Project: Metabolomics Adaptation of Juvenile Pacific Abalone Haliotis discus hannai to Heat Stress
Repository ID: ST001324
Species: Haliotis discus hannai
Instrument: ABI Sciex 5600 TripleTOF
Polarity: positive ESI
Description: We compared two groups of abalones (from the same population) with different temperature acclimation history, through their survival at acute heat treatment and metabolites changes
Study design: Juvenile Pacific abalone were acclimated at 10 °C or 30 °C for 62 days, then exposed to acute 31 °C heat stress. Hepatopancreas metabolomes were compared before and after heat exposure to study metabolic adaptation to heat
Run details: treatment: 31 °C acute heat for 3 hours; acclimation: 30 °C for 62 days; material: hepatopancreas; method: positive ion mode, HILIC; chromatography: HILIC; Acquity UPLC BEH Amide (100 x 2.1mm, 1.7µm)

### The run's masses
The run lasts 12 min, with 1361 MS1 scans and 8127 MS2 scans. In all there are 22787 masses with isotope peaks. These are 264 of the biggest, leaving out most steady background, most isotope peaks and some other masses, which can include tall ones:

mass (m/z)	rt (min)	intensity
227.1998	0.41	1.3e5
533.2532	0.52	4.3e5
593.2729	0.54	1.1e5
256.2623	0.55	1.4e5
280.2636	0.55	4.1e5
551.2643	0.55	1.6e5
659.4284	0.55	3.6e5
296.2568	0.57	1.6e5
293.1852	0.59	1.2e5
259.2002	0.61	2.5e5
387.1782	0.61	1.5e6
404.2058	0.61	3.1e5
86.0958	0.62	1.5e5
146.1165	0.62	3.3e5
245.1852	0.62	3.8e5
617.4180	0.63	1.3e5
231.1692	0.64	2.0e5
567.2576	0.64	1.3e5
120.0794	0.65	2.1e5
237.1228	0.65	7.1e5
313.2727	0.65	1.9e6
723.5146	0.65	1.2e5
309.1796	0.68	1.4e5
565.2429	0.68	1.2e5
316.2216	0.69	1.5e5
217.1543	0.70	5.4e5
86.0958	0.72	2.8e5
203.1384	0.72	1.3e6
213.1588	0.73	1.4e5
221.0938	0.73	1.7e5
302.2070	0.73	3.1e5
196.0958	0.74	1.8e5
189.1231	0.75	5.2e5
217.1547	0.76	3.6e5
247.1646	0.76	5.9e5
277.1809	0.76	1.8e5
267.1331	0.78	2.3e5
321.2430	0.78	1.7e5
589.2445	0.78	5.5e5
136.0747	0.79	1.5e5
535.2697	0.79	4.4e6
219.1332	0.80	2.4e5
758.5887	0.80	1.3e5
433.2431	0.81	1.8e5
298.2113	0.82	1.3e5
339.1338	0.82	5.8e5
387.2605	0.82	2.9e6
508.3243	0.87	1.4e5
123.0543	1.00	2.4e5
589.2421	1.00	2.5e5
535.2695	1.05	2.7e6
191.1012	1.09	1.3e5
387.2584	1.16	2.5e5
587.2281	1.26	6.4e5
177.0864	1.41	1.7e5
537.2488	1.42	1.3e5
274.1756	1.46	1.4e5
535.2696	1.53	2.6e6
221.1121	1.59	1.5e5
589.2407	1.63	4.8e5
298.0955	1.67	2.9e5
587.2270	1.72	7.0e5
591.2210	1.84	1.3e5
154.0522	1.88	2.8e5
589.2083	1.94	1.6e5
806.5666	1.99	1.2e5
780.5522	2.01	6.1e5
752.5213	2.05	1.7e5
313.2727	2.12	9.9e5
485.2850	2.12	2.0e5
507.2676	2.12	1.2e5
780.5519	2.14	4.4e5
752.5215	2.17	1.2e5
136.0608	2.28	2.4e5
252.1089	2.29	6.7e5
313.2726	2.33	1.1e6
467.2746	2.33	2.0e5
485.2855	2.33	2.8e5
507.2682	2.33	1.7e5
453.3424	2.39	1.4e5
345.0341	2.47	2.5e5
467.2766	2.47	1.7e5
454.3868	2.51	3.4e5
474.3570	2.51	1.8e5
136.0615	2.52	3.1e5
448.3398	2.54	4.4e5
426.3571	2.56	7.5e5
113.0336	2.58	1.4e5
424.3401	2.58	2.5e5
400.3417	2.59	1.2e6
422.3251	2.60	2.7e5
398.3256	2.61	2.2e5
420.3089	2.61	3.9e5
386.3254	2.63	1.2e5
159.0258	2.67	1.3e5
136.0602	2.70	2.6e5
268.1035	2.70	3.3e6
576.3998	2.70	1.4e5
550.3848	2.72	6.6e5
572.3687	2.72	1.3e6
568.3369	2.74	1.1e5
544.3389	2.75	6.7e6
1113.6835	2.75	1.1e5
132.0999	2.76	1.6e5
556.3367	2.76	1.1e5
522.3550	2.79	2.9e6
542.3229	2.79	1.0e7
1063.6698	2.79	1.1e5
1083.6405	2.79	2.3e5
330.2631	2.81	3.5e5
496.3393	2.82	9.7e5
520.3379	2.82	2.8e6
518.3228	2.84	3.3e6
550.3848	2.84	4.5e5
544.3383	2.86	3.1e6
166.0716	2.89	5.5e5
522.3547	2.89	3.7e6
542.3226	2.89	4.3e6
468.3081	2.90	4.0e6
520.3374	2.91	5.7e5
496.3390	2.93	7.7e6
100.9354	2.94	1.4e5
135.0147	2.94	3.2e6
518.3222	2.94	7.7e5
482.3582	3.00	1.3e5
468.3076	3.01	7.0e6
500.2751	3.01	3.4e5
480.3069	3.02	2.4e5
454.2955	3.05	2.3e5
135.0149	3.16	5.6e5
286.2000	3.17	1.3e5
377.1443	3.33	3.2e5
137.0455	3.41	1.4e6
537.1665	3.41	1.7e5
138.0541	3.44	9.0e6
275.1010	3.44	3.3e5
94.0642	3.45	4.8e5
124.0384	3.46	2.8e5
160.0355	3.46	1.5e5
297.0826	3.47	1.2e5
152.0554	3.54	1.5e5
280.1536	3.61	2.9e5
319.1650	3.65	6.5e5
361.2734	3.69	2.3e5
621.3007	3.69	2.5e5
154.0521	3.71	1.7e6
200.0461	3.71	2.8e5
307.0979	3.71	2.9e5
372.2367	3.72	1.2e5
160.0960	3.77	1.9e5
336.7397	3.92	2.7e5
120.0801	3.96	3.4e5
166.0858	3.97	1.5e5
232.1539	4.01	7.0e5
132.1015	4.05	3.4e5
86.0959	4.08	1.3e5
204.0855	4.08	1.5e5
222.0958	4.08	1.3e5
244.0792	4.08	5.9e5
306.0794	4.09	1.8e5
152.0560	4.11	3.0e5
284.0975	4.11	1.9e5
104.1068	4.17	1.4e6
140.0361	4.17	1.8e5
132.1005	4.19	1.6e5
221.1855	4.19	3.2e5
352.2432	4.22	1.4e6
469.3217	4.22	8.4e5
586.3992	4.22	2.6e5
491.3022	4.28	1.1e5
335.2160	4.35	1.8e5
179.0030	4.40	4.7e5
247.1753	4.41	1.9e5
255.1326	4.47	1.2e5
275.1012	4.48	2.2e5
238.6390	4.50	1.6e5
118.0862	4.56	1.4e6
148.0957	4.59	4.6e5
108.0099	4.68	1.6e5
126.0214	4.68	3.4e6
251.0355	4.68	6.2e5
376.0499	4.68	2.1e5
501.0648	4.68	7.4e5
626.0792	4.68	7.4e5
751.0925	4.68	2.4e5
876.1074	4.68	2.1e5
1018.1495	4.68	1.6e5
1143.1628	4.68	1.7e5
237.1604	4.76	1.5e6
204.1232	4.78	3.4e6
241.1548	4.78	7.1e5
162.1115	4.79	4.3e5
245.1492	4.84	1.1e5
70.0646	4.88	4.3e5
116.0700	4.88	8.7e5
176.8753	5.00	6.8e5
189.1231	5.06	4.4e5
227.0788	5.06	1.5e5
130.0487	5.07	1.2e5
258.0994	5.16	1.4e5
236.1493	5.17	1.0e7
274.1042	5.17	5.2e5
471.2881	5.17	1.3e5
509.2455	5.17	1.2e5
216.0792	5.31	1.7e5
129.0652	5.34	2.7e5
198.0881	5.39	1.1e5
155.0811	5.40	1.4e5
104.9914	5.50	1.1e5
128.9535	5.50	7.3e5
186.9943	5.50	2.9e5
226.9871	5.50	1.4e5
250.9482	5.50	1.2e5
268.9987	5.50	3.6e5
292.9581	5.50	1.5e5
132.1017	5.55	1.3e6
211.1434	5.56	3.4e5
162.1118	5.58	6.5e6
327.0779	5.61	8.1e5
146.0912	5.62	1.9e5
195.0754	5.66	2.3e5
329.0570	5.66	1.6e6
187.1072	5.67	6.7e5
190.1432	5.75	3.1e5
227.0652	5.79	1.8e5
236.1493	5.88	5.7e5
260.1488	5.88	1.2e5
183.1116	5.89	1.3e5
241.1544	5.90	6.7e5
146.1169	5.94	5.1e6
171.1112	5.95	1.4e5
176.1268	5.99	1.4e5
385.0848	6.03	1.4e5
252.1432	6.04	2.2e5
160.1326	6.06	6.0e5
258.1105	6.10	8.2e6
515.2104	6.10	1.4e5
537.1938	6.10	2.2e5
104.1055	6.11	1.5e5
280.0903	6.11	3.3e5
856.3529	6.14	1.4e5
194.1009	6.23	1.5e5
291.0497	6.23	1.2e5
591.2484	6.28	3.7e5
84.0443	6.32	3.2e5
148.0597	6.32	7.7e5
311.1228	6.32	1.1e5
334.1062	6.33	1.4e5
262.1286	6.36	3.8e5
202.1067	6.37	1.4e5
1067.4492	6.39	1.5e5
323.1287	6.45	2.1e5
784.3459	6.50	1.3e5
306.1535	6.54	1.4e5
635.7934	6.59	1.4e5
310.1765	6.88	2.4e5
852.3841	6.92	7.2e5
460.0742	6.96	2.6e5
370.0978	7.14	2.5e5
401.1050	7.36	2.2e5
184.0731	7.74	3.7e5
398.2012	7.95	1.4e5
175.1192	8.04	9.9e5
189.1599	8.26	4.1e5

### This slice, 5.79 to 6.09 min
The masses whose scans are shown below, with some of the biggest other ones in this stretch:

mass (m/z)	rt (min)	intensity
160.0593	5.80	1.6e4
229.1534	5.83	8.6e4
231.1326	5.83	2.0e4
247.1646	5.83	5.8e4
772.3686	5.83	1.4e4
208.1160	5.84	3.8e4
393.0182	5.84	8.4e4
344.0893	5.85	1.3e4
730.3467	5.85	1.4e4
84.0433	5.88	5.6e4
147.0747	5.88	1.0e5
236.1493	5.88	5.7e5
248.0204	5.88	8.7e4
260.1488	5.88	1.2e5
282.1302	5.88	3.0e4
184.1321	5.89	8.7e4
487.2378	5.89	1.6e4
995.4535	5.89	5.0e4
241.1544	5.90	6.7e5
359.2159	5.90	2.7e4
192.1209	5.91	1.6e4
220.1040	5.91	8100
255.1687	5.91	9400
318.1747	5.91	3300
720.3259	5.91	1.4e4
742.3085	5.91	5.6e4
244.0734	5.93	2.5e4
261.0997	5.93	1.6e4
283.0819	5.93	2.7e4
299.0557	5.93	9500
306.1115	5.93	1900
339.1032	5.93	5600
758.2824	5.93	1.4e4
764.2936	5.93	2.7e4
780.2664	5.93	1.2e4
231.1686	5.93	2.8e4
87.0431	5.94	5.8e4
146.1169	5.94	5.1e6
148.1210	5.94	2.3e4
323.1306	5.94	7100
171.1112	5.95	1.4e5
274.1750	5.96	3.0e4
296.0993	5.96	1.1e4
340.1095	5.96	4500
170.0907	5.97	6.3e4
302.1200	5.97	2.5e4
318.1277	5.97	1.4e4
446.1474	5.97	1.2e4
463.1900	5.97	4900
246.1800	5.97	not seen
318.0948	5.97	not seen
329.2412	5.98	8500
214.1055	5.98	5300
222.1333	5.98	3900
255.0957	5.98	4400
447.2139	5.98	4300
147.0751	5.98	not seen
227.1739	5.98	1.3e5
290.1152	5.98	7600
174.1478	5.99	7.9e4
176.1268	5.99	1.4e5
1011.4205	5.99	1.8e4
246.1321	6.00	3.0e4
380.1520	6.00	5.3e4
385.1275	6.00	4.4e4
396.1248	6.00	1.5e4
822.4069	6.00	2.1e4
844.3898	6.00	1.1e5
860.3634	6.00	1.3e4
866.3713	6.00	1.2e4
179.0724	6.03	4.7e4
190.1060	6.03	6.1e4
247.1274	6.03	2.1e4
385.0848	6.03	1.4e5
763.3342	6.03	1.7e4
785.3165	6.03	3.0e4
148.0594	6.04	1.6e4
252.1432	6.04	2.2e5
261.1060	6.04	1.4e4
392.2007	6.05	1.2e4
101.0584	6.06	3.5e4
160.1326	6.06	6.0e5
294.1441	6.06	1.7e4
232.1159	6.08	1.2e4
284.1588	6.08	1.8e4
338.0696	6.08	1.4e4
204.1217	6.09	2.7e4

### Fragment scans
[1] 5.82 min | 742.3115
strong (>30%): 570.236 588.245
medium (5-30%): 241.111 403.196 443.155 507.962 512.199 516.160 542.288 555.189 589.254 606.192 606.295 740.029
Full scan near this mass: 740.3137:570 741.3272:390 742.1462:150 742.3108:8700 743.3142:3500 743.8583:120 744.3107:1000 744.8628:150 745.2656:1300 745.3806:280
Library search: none. Formula candidates: C31H52NO19+ 0.25.

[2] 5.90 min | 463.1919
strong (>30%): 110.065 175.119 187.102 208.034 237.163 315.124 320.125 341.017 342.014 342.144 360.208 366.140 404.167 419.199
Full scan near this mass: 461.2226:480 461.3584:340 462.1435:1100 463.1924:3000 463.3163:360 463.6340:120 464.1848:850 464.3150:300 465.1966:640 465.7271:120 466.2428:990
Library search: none. Formula: undetermined.

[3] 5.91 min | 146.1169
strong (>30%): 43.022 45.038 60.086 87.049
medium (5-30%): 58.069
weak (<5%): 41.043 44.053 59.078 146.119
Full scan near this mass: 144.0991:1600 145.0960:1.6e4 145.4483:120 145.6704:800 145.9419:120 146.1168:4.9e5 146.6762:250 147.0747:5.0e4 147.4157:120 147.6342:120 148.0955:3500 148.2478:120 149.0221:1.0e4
Tentative composition C7H16NO2+. This spectrum alone may not be enough to confirm it. Some main peaks are unassigned, so the spectrum may be mixed.

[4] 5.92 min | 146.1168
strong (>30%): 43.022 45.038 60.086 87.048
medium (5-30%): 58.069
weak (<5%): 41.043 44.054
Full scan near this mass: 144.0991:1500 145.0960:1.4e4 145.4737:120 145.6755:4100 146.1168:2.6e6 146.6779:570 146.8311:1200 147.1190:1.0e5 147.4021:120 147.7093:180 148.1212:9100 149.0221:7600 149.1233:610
Tentative composition C7H16NO2+. This spectrum alone may not be enough to confirm it. Some main peaks are unassigned, so the spectrum may be mixed.

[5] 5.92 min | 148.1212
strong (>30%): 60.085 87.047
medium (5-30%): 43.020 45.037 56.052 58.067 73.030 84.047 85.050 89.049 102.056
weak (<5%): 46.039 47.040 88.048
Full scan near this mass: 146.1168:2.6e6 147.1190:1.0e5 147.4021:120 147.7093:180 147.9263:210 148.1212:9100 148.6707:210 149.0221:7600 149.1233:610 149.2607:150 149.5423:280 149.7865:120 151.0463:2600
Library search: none. Formula: undetermined.

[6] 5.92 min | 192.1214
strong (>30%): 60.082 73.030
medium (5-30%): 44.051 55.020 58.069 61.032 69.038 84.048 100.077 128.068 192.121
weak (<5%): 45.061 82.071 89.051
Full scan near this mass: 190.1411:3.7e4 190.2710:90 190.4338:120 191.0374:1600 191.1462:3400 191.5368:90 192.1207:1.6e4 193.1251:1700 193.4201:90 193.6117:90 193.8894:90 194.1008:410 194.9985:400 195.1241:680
Ion formula C8H18NO4+; adduct and structure open. Estimated probability 0.97.
Possible structures for C8H18NO4 [M]+ (probability): C[N+](C)(C)CC1OC(O)C(O)C1O (in silico): 6%; C[N+](C)(C)CC(O)C(O)C(O)C=O (in silico): 5%; something else: 89%
Peak formulas, by exact mass: 100.077 = C5H10NO+ (C3H8O3 lost); 73.030 = C3H5O2+; 60.082 = C3H10N+; 55.020 = C3H3O+; 44.051 = C2H6N+

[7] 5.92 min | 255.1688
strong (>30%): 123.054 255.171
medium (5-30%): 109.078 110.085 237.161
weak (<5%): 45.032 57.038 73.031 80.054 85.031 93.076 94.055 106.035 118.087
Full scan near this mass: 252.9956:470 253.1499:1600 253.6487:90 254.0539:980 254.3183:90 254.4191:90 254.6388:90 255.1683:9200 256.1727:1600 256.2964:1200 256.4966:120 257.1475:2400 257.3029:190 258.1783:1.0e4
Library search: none. Formula: undetermined. Neutral losses: H2O to 237.161. Low-mass fragments fit 118.087 C5H12NO2+.

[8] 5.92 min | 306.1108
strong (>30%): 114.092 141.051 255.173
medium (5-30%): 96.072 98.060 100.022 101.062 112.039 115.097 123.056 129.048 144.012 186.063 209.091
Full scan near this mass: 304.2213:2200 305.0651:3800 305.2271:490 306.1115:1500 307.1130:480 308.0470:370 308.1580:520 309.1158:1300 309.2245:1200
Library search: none. Formula: undetermined. Low-mass fragments fit 101.062 C5H9O2+.

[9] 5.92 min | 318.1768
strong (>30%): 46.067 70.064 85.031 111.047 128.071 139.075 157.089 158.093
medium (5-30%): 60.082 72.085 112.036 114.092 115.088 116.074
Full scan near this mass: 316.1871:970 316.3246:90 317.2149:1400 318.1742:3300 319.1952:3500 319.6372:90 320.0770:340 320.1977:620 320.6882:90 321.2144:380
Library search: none. Formula: undetermined. Low-mass fragments fit 115.088 C5H11N2O+, 70.064 C4H8N+, 60.082 C3H10N+, 46.067 C2H8N+.

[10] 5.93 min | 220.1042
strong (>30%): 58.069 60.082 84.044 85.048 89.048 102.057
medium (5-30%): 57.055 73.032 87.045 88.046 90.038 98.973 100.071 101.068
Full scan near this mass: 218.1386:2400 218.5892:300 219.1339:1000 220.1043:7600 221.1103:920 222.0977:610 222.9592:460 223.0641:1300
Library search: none. Formula: undetermined.

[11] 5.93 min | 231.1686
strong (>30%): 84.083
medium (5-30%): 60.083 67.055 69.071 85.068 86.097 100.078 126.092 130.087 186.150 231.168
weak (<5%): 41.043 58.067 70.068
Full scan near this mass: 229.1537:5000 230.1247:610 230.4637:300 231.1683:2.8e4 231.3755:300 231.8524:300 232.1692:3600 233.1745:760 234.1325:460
[M]+ of C11H23N2O3, probably (5-acetamido-5-carboxypentyl)-trimethylazanium, CC(=O)NC(CCCC[N+](C)(C)C)C(=O)O. Estimated probability 0.73. Class: Carboxylic acids and derivatives.
Possible structures for C11H23N2O3 [M]+ (probability): (5-acetamido-5-carboxypentyl)-trimethylazanium, CC(=O)NC(CCCC[N+](C)(C)C)C(=O)O: 73%; something else: 27%
Peak formulas, by exact mass: 186.150 = C10H20NO2+ (CH3NO lost); 130.087 = C6H12NO2+; 126.092 = C7H12NO+; 86.097 = C5H12N+; 84.083 = C5H10N+; 69.071 = C5H9+; 67.055 = C5H7+; 58.067 = C3H8N+ dimethyliminium

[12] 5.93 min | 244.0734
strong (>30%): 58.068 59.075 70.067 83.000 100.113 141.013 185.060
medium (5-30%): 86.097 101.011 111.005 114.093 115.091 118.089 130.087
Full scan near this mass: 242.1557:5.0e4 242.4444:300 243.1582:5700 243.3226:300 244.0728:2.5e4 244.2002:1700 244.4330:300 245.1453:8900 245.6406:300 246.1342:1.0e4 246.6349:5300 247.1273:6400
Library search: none. Formula candidates: C10H15NO4P+ 0.16. Low-mass fragments fit 114.093 C6H12NO+, 100.113 C6H14N+, 86.097 C5H12N+, 70.067 C4H8N+.

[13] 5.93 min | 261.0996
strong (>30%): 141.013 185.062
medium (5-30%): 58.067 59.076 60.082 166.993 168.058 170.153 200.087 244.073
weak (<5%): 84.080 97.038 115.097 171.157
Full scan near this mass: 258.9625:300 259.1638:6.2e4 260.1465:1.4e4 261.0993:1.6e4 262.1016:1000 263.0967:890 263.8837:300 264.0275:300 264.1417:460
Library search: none. Formula candidates: C9H17N4O3S+ 0.70. Top candidate: [M+H]+ of C9H16N4O3S. Under C9H17N4O3S+: assigned product ions: 200.087 C8H14N3OS+, 141.013 C5H5N2OS+, 60.082 C3H10N+, 58.067 C3H8N+.

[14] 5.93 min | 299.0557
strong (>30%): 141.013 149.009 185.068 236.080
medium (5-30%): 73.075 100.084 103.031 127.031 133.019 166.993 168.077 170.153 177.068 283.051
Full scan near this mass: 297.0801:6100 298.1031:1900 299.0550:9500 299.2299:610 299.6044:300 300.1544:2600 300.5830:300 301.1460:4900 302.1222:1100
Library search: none. Formula: undetermined. Low-mass fragments fit 73.075 C3H9N2+.

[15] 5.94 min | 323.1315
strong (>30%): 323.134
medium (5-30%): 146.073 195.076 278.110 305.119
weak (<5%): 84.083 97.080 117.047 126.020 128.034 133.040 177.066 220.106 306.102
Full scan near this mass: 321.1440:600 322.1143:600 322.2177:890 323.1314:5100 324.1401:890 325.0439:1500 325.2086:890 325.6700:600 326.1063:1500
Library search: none. Formula: undetermined. Low-mass fragments fit 126.020 C5H4NO3+, 84.083 C5H10N+.

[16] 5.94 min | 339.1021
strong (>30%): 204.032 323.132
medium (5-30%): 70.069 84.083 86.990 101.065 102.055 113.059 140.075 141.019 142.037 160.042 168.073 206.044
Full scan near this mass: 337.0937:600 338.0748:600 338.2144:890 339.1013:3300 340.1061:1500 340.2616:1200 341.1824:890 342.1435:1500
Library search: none. Formula: undetermined. Low-mass fragments fit 102.055 C4H8NO2+, 84.083 C5H10N+.

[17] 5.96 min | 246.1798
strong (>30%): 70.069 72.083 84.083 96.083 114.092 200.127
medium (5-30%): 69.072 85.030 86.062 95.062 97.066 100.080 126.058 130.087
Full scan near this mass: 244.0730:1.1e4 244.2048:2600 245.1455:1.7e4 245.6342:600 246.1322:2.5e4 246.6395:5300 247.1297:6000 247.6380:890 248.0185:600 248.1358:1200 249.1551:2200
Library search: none. Formula: undetermined.

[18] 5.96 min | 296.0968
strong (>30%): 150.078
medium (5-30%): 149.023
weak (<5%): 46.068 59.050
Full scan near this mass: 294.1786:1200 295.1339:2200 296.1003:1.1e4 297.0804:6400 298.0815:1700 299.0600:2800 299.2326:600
Ion C11H14N5O5+, likely [M+H]+ of C11H13N5O5; structure open. Estimated probability 0.71.
Possible structures for C11H13N5O5 [M+H]+ (probability): CNc1ncnc2c1ncn2C1OC(C(=O)O)C(O)C1O: 27%; something else: 73%

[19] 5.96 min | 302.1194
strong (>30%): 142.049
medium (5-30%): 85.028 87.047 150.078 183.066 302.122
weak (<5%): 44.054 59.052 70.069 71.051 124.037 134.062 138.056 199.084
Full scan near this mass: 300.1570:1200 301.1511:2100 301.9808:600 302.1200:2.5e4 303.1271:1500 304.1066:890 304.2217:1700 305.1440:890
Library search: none. Formula candidates: C11H21NNaO7+ 0.23.

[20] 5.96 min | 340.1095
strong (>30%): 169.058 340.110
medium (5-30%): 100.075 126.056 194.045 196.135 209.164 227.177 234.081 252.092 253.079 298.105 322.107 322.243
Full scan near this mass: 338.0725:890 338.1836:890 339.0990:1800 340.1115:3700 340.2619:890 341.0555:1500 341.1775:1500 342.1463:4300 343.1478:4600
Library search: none. Formula: undetermined.

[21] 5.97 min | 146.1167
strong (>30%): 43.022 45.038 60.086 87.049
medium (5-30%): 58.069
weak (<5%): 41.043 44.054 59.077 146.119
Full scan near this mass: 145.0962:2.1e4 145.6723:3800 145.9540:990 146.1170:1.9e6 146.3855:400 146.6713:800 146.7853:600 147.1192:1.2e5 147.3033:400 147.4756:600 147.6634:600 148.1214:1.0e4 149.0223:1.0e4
Tentative composition C7H16NO2+. This spectrum alone may not be enough to confirm it. Some main peaks are unassigned, so the spectrum may be mixed.

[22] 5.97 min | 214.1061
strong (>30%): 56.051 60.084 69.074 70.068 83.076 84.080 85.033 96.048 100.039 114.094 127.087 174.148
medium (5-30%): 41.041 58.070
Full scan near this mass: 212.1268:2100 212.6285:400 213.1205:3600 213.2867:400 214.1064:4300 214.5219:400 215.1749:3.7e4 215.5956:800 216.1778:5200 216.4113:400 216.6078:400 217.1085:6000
Tentative composition C8H17NNaO4+. Another ion of the same compound would help confirm this. Some main peaks are unassigned, so the spectrum may be mixed.

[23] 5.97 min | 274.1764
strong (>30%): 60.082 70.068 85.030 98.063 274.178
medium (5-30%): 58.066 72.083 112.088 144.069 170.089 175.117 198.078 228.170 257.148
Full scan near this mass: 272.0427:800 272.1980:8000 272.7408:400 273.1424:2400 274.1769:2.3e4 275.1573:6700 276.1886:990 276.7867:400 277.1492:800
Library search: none. Formula: undetermined. Low-mass fragments fit 85.030 C4H5O2+, 60.082 C3H10N+, 58.066 C3H8N+.

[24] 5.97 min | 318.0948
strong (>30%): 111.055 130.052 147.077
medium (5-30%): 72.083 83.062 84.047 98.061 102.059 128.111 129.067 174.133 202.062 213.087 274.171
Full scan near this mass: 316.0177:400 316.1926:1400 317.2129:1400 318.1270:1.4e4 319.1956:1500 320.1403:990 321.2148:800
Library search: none. Formula: undetermined. Low-mass fragments fit 83.062 C4H7N2+.

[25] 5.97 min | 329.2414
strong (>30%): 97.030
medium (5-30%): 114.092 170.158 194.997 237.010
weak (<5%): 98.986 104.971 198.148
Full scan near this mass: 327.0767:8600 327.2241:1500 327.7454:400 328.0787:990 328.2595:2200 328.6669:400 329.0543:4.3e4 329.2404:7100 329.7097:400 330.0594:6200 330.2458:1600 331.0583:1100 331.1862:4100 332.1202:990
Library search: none. Formula candidates: C17H33N2O4+ 0.40. The spectrum may be mixed.

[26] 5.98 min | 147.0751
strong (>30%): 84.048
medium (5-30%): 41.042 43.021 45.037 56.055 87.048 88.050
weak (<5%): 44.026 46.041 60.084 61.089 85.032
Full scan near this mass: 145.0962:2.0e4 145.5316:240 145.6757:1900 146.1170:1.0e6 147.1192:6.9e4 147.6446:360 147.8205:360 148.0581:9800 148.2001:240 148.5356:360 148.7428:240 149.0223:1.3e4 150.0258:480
Ion C5H11N2O3+, likely [M+H]+ of C5H10N2O3; structure open. Some main peaks are unassigned, so the spectrum may be mixed.

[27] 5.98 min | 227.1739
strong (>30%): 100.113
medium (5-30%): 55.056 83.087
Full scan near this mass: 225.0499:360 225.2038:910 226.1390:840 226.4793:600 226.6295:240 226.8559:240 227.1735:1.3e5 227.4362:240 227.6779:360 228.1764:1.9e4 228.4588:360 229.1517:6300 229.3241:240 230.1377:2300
Ion C12H23N2O2+, likely [M+H]+ of C12H22N2O2; structure open. Estimated probability 0.81.
Peak formulas, by exact mass: 100.113 = C6H14N+; 83.087 = C6H11+

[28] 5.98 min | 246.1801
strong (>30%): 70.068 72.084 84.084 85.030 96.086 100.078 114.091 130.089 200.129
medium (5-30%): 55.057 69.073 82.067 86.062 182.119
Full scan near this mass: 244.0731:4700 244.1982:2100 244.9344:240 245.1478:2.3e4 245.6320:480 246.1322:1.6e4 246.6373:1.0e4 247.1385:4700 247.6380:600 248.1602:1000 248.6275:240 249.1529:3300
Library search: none. Formula: undetermined.

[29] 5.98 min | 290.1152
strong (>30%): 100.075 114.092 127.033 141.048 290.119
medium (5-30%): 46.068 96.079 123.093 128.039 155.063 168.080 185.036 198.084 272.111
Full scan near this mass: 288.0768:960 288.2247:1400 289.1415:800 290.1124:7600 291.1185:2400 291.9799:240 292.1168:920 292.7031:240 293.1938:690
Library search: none. Formula: undetermined. Low-mass fragments fit 123.093 C7H11N2+.

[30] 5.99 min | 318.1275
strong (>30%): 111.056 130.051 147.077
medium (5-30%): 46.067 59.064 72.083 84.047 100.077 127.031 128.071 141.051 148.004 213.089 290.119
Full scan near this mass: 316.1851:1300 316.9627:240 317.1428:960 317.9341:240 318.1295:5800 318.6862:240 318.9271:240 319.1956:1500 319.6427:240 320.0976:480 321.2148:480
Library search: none. Formula candidates: C12H20N3O7+ 0.32. Low-mass fragments fit 111.056 C5H7N2O+.

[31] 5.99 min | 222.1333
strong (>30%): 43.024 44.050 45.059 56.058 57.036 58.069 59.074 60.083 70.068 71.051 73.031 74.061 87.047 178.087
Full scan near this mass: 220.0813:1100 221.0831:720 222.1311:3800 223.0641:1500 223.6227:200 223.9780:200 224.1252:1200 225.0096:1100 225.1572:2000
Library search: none. Formula: undetermined. Neutral losses: C6H10O5 to 60.083. Low-mass fragments fit 74.061 C3H8NO+, 71.051 C4H7O+, 44.050 C2H6N+.

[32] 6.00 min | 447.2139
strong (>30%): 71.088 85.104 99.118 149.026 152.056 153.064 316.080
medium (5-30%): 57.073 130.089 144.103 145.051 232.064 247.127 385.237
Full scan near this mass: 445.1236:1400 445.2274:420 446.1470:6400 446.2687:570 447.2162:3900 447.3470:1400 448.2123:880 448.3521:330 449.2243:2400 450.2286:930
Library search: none. Formula: undetermined. Low-mass fragments fit 99.118 C7H15+.

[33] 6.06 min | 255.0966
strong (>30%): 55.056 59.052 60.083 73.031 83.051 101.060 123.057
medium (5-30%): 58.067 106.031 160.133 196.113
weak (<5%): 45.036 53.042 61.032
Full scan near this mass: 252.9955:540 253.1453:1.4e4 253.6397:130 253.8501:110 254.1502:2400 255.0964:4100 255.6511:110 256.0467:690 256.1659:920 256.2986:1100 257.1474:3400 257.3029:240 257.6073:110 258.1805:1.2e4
Tentatively Nicotinamide riboside, NC(=O)c1ccc[n+](C2OC(CO)C(O)C2O)c1 or a related isomer (C11H15N2O5, [M]+). Estimated probability 0.66.
Possible structures for C11H15N2O5 [M]+ (probability): Nicotinamide riboside, NC(=O)c1ccc[n+](C2OC(CO)C(O)C2O)c1: 50%; something else: 50%
Peak formulas, by exact mass: 123.057 = C6H7N2O+; 106.031 = C6H4NO+; 101.060 = C5H9O2+; 83.051 = C5H7O+; 58.067 = C3H8N+; 55.056 = C4H7+

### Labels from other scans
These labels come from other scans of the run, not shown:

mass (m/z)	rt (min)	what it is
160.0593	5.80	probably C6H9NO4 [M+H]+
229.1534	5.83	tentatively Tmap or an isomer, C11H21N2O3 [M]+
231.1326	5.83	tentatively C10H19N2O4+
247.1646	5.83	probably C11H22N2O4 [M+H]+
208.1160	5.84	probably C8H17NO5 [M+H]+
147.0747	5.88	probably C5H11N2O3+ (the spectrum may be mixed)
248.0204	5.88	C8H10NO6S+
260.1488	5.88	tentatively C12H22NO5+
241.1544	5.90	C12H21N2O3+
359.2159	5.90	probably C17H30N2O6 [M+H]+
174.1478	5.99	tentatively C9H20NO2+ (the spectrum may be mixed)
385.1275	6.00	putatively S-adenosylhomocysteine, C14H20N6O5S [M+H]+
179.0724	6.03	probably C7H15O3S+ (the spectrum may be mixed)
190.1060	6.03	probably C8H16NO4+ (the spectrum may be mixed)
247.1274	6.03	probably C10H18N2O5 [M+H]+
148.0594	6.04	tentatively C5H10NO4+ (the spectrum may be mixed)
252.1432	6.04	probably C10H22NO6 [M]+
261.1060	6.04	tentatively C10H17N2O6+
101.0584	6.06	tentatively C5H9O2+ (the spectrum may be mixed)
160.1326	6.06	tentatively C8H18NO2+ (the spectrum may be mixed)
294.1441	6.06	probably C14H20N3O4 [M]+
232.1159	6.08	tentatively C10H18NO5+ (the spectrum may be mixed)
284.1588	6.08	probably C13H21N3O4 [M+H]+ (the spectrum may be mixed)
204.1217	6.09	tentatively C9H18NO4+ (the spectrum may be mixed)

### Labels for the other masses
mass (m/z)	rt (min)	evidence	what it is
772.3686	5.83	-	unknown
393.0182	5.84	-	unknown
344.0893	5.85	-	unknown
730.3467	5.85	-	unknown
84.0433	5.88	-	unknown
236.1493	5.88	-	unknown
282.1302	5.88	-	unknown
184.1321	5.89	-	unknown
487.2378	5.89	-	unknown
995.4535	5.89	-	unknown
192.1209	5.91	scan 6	C8H18NO4+
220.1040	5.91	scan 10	unknown
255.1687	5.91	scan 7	unknown
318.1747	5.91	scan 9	unknown
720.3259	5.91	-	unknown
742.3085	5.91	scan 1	unknown
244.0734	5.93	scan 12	unknown
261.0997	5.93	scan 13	unknown
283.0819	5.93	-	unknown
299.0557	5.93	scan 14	unknown
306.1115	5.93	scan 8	unknown
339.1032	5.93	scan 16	unknown
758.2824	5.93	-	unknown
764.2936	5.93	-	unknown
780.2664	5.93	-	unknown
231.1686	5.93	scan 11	likely (5-acetamido-5-carboxypentyl)-trimethylazanium, C11H23N2O3 [M]+
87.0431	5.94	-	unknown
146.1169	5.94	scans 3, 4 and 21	tentatively C7H16NO2+ (the spectrum may be mixed)
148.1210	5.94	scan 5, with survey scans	probably an isotope peak of 146.1169
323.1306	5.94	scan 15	unknown
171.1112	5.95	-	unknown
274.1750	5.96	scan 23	unknown
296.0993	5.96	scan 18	probably C11H13N5O5 [M+H]+
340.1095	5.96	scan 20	unknown
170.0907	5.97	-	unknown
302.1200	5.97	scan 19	unknown
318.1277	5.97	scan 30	unknown
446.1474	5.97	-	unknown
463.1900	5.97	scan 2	unknown
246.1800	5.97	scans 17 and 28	unknown
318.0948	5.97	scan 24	unknown
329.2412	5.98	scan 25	unknown
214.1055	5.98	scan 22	tentatively C8H17NNaO4+ (the spectrum may be mixed)
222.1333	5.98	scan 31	unknown
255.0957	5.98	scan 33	tentatively Nicotinamide riboside or an isomer, C11H15N2O5 [M]+
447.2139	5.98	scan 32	unknown
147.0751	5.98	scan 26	probably C5H10N2O3 [M+H]+ (the spectrum may be mixed) (not in the survey scan, so doubtful)
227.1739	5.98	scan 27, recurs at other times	probably C12H22N2O2 [M+H]+ (perhaps background, or a peak's tail)
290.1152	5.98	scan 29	unknown
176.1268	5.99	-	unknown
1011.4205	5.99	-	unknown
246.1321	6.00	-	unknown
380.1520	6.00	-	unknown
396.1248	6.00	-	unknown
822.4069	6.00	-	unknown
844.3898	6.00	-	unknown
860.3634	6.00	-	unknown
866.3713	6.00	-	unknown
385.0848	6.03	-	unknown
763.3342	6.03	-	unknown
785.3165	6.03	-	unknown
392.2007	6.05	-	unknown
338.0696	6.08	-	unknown